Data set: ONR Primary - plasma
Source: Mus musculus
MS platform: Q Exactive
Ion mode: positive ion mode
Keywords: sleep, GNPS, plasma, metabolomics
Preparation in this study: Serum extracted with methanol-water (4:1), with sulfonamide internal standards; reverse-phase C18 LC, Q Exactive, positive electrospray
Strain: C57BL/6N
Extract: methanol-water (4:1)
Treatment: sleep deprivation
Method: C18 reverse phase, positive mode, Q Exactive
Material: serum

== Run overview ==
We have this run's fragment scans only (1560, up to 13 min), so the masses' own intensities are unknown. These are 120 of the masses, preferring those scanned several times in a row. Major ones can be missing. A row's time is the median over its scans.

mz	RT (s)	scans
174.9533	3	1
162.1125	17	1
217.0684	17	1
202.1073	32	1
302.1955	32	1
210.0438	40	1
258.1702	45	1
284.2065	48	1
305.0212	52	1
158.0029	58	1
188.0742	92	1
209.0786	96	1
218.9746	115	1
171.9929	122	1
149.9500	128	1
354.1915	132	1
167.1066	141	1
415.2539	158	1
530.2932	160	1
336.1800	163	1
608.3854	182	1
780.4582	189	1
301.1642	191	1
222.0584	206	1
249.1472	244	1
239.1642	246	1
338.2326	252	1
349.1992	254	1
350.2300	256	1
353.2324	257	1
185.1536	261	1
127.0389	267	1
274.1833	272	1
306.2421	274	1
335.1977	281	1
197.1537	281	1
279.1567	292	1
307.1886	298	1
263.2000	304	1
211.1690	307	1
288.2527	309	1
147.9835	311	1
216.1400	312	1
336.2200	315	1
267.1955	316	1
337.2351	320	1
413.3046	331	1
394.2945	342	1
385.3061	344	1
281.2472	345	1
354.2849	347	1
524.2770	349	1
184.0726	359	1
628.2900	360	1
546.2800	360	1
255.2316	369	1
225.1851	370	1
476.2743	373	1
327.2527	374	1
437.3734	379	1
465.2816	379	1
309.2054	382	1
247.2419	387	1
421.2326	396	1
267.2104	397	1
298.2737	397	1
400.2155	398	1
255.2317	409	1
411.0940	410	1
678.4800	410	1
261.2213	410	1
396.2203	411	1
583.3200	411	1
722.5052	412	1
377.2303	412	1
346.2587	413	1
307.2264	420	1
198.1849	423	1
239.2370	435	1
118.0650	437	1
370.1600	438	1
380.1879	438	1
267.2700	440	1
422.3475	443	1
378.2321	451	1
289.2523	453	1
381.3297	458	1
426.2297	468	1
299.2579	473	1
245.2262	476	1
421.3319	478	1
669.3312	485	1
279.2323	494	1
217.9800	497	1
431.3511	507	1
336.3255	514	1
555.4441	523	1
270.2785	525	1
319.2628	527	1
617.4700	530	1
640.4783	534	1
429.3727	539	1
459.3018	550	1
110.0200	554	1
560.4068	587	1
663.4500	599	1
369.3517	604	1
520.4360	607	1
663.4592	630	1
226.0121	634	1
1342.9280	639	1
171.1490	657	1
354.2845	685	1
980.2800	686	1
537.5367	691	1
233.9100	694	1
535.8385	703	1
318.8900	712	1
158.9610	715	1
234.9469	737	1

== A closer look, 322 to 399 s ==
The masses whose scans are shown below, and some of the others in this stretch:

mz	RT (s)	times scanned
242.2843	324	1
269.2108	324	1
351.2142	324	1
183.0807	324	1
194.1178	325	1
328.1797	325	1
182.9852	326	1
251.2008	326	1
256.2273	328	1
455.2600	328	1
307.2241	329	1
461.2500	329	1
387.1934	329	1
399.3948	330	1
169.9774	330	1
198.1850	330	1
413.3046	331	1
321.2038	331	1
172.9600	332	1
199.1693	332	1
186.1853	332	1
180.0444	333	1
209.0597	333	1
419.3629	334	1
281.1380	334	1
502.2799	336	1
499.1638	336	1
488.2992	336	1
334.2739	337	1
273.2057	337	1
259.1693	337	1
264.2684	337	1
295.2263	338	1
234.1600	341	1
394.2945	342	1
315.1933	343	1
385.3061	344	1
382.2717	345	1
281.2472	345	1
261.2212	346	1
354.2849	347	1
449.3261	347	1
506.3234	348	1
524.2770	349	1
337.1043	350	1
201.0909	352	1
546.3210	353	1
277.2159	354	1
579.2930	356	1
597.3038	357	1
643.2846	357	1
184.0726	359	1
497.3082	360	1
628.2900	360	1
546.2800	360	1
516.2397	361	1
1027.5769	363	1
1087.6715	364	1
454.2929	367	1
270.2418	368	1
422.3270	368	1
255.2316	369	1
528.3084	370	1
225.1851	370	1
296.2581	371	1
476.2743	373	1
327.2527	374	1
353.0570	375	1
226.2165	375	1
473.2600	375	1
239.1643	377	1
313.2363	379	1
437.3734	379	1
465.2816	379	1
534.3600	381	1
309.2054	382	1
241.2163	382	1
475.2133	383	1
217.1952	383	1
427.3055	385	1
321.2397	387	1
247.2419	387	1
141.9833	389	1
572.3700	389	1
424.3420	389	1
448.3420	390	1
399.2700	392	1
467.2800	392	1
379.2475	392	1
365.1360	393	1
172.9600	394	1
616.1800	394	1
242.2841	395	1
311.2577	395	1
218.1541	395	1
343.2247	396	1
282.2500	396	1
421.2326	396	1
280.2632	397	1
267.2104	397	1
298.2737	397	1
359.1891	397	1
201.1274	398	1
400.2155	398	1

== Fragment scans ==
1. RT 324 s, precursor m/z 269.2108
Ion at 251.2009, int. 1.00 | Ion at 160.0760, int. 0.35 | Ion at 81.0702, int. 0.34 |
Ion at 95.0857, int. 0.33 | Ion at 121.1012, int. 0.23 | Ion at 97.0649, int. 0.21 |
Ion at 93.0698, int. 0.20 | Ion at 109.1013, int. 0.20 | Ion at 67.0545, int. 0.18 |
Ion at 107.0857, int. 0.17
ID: Ion C16H29O3+, likely [M+H]+ of C16H28O3; structure open.
Peak assignments: 67.0545: C5H7+; 81.0702: C6H9+; 93.0698: C7H9+; 95.0857: C7H11+; 97.0649: C6H9O+; 107.0857: C8H11+; 109.1013: C8H13+; 121.1012: C9H13+; 251.2009: C16H27O2+ (H2O lost)

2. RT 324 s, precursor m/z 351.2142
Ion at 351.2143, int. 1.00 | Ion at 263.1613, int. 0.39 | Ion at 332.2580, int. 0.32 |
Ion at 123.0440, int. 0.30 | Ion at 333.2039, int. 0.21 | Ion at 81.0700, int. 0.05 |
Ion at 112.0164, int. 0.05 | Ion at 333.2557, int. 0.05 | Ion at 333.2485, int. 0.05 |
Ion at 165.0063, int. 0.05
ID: Best ion formula, uncertain: C18H32NaO5+.
Chance of each structure for C18H32O5 [M+Na]+: CCCCCC1CCCCCC(O)CC(O)C(O)C=CC(=O)O1: 0.10; other: 0.90
Peak assignments: 81.0700: C6H9+; 112.0164: C5H4O3+•; 123.0440: C7H7O2+; 263.1613: C14H24NaO3+ (C4H8O2 lost); 333.2039: C18H30NaO4+ (H2O lost); 351.2143: C18H32NaO5+ (precursor)

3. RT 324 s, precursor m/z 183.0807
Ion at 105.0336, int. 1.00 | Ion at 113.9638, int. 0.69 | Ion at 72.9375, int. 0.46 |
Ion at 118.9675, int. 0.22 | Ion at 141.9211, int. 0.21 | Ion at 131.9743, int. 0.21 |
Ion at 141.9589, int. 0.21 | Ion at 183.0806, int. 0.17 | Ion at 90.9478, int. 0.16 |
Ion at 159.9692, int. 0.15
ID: Likely Benzophenone, O=C(c1ccccc1)c1ccccc1 (C13H10O, [M+H]+). Much of the strong signal is not assigned to this ion.

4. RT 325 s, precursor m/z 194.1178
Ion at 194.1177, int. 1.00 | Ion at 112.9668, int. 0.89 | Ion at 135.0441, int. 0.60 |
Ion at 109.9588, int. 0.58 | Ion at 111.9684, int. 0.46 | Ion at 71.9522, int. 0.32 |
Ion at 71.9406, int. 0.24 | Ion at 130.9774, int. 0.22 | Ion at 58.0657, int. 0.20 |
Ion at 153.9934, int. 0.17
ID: Ion formula C11H16NO2+; adduct and structure open. A better scan would help confirm this. Much of the strong signal is not assigned to this ion.

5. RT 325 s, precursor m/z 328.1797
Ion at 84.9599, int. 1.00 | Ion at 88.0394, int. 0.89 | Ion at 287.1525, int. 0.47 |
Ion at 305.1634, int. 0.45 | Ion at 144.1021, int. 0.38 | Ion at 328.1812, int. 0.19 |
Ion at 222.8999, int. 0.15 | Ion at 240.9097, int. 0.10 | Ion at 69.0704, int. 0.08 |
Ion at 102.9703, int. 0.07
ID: By mass alone: 144.1021 C7H14NO2+, 88.0394 C3H6NO2+, 69.0704 C5H9+. Formula: undetermined. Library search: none.

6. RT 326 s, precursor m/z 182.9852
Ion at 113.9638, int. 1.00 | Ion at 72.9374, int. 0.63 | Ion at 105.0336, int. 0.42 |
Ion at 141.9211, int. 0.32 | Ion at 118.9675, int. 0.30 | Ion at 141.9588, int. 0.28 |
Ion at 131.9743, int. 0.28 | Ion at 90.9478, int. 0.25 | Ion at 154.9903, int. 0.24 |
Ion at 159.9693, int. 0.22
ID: Likely inorganic or metal-containing ion.

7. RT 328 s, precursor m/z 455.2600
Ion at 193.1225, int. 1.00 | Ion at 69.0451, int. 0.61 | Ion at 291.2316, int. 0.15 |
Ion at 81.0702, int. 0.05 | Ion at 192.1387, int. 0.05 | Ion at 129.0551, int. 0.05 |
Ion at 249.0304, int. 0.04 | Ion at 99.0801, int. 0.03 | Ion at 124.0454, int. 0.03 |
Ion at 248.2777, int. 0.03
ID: By mass alone: 81.0702 C6H9+, 69.0451 C3H5N2+. Formula: undetermined. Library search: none.

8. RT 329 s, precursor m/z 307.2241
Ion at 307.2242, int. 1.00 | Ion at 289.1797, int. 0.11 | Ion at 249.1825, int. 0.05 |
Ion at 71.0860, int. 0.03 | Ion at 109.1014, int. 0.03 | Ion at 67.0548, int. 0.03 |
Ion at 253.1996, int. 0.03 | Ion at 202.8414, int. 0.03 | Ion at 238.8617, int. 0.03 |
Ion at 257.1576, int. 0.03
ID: Best ion formula, uncertain: C17H32NaO3+. A better scan would help confirm this.

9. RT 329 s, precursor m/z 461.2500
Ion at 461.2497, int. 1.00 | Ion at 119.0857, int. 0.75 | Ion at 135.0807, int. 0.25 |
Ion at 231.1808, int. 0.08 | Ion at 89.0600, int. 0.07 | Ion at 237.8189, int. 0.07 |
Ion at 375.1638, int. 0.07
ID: Best ion formula, uncertain: C24H38NaO7+. This ion alone may not settle the call.
Peak assignments: 119.0857: C9H11+; 135.0807: C9H11O+; 461.2497: C24H38NaO7+ (precursor)

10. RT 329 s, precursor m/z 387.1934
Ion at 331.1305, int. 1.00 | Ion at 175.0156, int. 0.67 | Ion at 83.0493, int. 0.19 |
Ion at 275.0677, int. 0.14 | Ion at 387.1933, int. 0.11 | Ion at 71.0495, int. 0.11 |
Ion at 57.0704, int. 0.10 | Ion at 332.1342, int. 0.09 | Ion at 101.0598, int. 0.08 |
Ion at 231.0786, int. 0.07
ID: Best ion formula, uncertain: C21H27N2O5+.

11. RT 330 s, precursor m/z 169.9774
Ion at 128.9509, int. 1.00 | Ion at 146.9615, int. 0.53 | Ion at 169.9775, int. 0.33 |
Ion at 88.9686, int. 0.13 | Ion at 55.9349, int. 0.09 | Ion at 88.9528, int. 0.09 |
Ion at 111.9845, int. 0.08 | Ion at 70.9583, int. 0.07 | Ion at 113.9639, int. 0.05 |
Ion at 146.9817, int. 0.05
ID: Likely inorganic or metal-containing ion.

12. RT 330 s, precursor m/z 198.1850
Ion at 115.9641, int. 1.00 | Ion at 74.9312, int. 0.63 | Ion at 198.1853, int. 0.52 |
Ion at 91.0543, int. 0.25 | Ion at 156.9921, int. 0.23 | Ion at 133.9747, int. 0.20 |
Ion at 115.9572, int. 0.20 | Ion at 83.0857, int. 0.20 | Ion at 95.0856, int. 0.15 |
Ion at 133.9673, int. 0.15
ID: Best ion formula, uncertain: C12H24NO+. Much of the strong signal is not assigned to this ion.

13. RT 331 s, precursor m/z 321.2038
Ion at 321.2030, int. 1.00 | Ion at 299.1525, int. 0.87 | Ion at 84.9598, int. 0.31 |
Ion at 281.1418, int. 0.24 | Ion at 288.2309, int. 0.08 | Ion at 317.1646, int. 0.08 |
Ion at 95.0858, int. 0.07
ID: Best ion formula, uncertain: C17H30NaO4+. This ion alone may not settle the call.

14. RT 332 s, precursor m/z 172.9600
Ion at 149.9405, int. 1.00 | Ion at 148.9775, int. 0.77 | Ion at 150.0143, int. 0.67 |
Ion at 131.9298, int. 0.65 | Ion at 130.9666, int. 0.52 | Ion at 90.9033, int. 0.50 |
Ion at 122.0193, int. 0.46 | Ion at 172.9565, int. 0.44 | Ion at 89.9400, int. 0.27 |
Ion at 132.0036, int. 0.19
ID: Likely inorganic or metal-containing ion.

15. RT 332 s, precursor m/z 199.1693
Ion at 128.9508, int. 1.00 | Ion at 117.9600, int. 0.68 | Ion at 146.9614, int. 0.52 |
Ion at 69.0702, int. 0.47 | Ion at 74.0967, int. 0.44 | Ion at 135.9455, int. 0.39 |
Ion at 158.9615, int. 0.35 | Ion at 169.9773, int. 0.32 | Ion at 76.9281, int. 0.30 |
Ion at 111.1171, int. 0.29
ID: Best ion formula, uncertain: C12H23O2+. Much of the strong signal is not assigned to this ion.

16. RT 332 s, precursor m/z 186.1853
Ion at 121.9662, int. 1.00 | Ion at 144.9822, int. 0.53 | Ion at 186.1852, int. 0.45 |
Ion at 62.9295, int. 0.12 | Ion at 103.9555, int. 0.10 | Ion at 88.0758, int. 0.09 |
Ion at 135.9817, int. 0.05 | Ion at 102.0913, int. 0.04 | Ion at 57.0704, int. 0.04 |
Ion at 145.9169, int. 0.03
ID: Ion formula C11H24NO+; adduct and structure open. A better scan would help confirm this. Much of the strong signal is not assigned to this ion.

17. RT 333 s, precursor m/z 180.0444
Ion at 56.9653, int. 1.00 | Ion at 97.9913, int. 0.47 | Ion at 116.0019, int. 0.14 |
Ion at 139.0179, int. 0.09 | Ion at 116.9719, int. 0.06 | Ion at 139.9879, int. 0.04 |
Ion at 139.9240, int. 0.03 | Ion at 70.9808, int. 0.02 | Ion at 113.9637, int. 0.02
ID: Reads as calcium adduct ion (CaC6H10N3O+).

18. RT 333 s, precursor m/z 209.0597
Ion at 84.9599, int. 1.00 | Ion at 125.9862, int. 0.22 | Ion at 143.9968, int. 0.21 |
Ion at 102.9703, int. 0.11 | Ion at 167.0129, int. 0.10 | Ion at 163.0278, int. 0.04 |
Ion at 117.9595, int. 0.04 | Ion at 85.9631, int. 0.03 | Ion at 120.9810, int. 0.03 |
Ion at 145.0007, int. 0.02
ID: Reads as calcium adduct ion (CaC8H13N2O2+).

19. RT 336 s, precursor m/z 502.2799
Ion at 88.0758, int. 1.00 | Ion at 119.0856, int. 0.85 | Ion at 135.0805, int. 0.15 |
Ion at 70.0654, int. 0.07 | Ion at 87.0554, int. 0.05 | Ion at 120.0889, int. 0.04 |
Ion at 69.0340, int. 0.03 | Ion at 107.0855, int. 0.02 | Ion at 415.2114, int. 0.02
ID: By mass alone: 135.0805 C9H11O+, 119.0856 C9H11+, 88.0758 C4H10NO+, 87.0554 C3H7N2O+, 70.0654 C4H8N+. Formula: undetermined. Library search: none.

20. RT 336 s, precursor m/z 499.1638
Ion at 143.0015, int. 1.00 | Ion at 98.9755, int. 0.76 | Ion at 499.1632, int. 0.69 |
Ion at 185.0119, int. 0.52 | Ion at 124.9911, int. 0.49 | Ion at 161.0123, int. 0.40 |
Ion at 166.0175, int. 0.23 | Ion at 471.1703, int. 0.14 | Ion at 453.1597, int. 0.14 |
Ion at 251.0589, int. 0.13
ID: Precursor loses CO to 471.1703, CH2O2 to 453.1597. Formula: undetermined. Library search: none.

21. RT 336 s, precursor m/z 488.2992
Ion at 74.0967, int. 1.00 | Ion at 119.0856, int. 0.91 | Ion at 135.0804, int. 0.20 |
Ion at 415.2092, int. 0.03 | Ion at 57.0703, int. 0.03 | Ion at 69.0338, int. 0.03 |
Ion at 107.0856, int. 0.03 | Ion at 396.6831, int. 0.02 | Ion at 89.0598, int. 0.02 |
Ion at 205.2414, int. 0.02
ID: By mass alone: 135.0804 C9H11O+, 119.0856 C9H11+, 74.0967 C4H12N+. Ranked ion formulas (unconfirmed): C21H47NO9P+, score 0.37; C28H42NO6+, score 0.15. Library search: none.

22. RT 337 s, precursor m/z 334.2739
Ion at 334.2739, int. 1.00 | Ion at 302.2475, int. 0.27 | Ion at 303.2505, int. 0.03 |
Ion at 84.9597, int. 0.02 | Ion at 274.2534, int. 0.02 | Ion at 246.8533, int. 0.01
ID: Ion C21H36NO2+, likely [M+H]+ of C21H35NO2; structure open.
Peak assignments: 274.2534: C19H32N+ (C2H4O2 lost); 302.2475: C20H32NO+ (CH4O lost); 334.2739: C21H36NO2+ (precursor)

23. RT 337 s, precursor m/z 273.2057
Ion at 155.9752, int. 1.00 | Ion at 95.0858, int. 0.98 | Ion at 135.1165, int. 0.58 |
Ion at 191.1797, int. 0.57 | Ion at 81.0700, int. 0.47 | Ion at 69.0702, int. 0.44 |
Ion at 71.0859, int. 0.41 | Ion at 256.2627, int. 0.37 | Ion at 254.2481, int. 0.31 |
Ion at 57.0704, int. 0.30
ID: Best ion formula, uncertain: C15H29O4+.
Peak assignments: 57.0704: C4H9+; 69.0702: C5H9+; 71.0859: C5H11+; 81.0700: C6H9+; 95.0858: C7H11+; 135.1165: C10H15+; 191.1797: C14H23+

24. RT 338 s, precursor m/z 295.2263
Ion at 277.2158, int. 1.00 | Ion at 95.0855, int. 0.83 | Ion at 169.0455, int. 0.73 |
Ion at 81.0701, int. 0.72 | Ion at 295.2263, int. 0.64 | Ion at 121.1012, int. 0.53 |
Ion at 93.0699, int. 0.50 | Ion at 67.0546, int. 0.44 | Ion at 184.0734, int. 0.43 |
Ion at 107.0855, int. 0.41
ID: Precursor loses H2O to 277.2158. By mass alone: 121.1012 C9H13+, 107.0855 C8H11+, 95.0855 C7H11+, 93.0699 C7H9+, 81.0701 C6H9+, 67.0546 C5H7+. Formula: undetermined. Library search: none.

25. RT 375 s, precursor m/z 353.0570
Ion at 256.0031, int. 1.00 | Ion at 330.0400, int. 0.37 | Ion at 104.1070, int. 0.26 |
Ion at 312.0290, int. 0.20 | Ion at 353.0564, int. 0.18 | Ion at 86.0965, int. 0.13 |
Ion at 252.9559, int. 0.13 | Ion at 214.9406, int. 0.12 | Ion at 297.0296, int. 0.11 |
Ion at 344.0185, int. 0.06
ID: By mass alone: 104.1070 C5H14NO+, 86.0965 C5H12N+. Formula: undetermined. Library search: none.

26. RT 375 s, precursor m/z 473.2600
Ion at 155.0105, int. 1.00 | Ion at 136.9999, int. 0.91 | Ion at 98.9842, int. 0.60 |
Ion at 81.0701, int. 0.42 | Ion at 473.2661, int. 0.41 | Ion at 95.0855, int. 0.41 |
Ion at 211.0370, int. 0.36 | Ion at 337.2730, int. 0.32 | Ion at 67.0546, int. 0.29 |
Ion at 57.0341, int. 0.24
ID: By mass alone: 95.0855 C7H11+, 81.0701 C6H9+, 67.0546 C5H7+, 57.0341 C3H5O+. Formula: undetermined. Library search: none.

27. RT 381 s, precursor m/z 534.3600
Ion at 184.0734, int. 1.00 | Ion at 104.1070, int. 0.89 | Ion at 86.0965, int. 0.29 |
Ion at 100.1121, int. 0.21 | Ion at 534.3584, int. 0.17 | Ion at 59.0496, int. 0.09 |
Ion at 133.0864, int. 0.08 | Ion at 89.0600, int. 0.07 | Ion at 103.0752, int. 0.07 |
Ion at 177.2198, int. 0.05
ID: By mass alone: 133.0864 C6H13O3+, 104.1070 C5H14NO+, 103.0752 C5H11O2+, 100.1121 C6H14N+, 89.0600 C4H9O2+, 86.0965 C5H12N+, 59.0496 C3H7O+. Ranked ion formulas (unconfirmed): C31H52NO4S+, score 0.15; C34H48NO4+, score 0.10. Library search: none.

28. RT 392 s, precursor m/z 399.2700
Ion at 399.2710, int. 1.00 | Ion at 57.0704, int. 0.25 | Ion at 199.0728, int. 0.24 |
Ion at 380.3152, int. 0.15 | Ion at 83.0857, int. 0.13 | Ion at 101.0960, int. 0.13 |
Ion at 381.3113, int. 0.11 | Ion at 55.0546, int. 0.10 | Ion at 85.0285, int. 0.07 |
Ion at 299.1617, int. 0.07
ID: By mass alone: 101.0960 C6H13O+, 85.0285 C4H5O2+, 83.0857 C6H11+, 57.0704 C4H9+, 55.0546 C4H7+. Formula: undetermined. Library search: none.

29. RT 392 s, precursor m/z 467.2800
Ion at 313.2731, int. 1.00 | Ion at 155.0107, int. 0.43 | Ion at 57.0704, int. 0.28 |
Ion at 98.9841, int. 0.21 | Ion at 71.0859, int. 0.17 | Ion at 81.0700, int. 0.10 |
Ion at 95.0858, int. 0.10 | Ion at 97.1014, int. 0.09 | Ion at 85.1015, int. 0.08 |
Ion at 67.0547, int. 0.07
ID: By mass alone: 97.1014 C7H13+, 95.0858 C7H11+, 85.1015 C6H13+, 81.0700 C6H9+, 71.0859 C5H11+, 67.0547 C5H7+, 57.0704 C4H9+. Formula: undetermined. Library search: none.

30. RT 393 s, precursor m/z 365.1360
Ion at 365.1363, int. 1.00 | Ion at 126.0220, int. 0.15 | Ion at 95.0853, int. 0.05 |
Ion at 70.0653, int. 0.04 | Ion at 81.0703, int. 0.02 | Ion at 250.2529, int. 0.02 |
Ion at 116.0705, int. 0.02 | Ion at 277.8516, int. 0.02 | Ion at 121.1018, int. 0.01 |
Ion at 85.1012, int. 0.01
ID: By mass alone: 121.1018 C9H13+, 116.0705 C5H10NO2+, 95.0853 C7H11+, 85.1012 C6H13+, 81.0703 C6H9+, 70.0653 C4H8N+. Formula: undetermined. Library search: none.

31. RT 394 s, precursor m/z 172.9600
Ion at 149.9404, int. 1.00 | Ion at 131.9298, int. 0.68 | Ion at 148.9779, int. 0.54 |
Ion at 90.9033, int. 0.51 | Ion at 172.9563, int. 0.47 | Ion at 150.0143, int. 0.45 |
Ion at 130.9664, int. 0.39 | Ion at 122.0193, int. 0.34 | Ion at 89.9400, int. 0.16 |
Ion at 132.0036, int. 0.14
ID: Likely inorganic or metal-containing ion.

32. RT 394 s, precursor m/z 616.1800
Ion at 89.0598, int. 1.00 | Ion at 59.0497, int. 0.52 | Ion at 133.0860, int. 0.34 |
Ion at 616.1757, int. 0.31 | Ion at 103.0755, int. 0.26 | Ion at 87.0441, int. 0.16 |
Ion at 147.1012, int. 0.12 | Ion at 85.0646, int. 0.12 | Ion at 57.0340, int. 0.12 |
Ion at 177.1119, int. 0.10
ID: By mass alone: 133.0860 C6H13O3+, 103.0755 C5H11O2+, 89.0598 C4H9O2+, 87.0441 C4H7O2+, 85.0646 C5H9O+, 59.0497 C3H7O+, 57.0340 C3H5O+. Ranked ion formulas (unconfirmed): C33H30NO11+, score 0.31. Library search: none.

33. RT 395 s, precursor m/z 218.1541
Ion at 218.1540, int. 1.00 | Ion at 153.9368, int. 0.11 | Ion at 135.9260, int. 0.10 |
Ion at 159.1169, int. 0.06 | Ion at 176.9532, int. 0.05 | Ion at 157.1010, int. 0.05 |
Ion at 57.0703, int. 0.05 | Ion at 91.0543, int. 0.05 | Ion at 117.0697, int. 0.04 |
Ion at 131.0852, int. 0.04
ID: Best ion formula, uncertain: C14H20NO+.
Peak assignments: 57.0703: C4H9+; 91.0543: C7H7+; 117.0697: C9H9+; 131.0852: C10H11+ (C4H9NO lost); 157.1010: C12H13+ (C2H7NO lost); 159.1169: C12H15+ (C2H5NO lost); 218.1540: C14H20NO+ (precursor)

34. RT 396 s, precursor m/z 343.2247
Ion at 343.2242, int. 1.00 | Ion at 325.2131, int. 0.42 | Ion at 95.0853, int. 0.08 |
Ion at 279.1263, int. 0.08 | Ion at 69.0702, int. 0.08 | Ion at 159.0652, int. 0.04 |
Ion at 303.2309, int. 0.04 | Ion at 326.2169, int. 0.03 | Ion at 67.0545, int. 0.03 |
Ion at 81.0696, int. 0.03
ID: Ion C20H32NaO3+, likely [M+Na]+ of C20H32O3; structure open.
Peak assignments: 67.0545: C5H7+; 69.0702: C5H9+; 81.0696: C6H9+; 95.0853: C7H11+; 303.2309: C20H31O2+ (HNaO lost); 325.2131: C20H30NaO2+ (H2O lost); 343.2242: C20H32NaO3+ (precursor)

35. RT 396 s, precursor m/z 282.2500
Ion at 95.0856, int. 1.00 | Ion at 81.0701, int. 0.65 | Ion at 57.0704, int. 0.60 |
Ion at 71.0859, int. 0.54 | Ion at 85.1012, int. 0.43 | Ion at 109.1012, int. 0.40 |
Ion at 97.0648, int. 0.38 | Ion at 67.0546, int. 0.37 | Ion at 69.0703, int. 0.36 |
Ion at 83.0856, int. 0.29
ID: By mass alone: 85.1012 C6H13+, 81.0701 C6H9+, 71.0859 C5H11+, 69.0703 C5H9+, 67.0546 C5H7+, 57.0704 C4H9+. Formula: undetermined. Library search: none.

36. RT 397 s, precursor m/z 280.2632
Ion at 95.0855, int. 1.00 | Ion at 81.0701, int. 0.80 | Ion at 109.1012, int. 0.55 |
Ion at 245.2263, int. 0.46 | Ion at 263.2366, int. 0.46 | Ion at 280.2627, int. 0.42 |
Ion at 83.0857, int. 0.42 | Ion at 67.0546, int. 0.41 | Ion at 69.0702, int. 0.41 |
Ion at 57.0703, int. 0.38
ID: Probably FA 18:2 amide, C18H33NO, as [M+H]+.
Peak assignments: 57.0703: C4H9+; 67.0546: C5H7+; 69.0702: C5H9+; 81.0701: C6H9+; 83.0857: C6H11+; 95.0855: C7H11+; 109.1012: C8H13+; 245.2263: C18H29+ (H2O + NH3 lost); 263.2366: C18H31O+ (NH3 lost); 280.2627: C18H34NO+ (precursor)

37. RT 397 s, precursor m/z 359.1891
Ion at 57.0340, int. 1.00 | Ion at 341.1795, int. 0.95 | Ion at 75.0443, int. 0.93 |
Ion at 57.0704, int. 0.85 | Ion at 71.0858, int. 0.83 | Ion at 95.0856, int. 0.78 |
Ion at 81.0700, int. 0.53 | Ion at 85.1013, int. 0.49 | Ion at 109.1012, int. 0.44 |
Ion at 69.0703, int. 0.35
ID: Precursor loses H2O to 341.1795. By mass alone: 109.1012 C8H13+, 95.0856 C7H11+, 85.1013 C6H13+, 81.0700 C6H9+, 75.0443 C3H7O2+, 71.0858 C5H11+, 69.0703 C5H9+, 57.0704 C4H9+, 57.0340 C3H5O+. Ranked ion formulas (unconfirmed): C18H31O5S+, score 0.34. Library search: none.

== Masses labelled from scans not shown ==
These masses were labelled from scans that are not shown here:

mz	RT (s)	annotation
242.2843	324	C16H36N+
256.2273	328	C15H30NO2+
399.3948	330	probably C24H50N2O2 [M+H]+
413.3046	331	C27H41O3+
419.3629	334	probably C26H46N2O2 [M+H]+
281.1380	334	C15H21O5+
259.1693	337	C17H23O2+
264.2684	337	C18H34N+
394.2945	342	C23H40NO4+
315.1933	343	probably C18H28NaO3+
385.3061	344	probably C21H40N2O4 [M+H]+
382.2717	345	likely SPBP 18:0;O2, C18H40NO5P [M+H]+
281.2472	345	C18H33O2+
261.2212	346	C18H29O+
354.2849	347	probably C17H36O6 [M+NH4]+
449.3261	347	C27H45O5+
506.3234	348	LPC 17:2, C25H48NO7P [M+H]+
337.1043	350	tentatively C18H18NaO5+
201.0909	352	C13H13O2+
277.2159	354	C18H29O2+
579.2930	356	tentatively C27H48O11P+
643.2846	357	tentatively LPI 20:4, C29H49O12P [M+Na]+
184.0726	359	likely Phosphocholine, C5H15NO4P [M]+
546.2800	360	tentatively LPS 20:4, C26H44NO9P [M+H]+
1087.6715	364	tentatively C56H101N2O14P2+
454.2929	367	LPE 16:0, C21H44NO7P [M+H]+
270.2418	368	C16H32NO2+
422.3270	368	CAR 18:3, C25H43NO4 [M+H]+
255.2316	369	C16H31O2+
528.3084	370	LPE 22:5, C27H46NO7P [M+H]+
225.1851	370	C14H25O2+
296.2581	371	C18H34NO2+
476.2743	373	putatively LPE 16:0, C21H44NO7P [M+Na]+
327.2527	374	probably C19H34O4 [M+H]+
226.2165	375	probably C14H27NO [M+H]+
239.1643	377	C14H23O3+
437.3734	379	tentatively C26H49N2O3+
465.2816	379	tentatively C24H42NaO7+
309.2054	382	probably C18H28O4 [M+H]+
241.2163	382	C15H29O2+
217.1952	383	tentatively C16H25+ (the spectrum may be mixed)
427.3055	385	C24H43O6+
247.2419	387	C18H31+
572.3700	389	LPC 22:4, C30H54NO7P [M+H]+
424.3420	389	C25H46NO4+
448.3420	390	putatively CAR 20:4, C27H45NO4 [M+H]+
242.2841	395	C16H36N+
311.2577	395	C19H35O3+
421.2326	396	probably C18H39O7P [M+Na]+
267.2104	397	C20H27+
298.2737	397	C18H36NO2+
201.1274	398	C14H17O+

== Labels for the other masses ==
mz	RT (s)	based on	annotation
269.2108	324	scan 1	probably C16H28O3 [M+H]+
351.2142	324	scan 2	tentatively C18H32NaO5+
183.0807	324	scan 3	likely Benzophenone, C13H10O [M+H]+ (the spectrum may be mixed), usually a lab contaminant
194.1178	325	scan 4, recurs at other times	probably C11H16NO2+ (the spectrum may be mixed) (perhaps background, or a peak's tail)
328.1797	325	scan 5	unassigned
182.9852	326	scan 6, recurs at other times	probably an inorganic or metal-containing ion (perhaps background, or a peak's tail)
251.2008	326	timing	probably [M+H-H2O]+ of the molecule that gives 269.2108 (C16H28O3)
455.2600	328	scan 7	unassigned
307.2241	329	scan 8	tentatively C17H32NaO3+
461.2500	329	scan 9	tentatively C24H38NaO7+
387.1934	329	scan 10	tentatively C21H27N2O5+
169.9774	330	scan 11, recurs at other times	probably an inorganic or metal-containing ion (perhaps background, or a peak's tail)
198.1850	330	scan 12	tentatively C12H24NO+ (the spectrum may be mixed)
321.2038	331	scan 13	tentatively C17H30NaO4+
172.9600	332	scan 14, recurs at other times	probably an inorganic or metal-containing ion (perhaps background, or a peak's tail)
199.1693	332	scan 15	tentatively C12H23O2+ (the spectrum may be mixed)
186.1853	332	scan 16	probably C11H24NO+ (the spectrum may be mixed)
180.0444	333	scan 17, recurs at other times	probably a calcium adduct ion (perhaps background, or a peak's tail)
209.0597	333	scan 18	probably a calcium adduct ion
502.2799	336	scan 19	unassigned
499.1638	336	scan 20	unassigned
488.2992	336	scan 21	unassigned
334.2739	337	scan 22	probably C21H35NO2 [M+H]+
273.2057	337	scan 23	tentatively C15H29O4+
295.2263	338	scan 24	unassigned
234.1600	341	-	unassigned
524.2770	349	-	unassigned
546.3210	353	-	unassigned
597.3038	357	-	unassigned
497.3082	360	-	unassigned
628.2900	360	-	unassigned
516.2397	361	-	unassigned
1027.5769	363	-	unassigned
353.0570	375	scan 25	unassigned
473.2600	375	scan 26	unassigned
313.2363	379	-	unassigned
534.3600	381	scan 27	unassigned
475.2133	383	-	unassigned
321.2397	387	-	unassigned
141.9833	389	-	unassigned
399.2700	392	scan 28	unassigned
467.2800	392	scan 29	unassigned
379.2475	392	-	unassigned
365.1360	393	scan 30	unassigned
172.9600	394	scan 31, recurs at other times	probably an inorganic or metal-containing ion (perhaps background, or a peak's tail)
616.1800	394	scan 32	unassigned
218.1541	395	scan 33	tentatively C14H20NO+
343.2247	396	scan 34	probably C20H32O3 [M+Na]+
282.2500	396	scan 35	unassigned
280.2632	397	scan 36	likely FA 18:2 amide, C18H33NO [M+H]+
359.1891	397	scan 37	unassigned
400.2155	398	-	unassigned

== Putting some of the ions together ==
- At 324 s, 2 masses probably come from one molecule, C16H28O3: 269.2108 [M+H]+ and 251.2008 [M+H-H2O]+.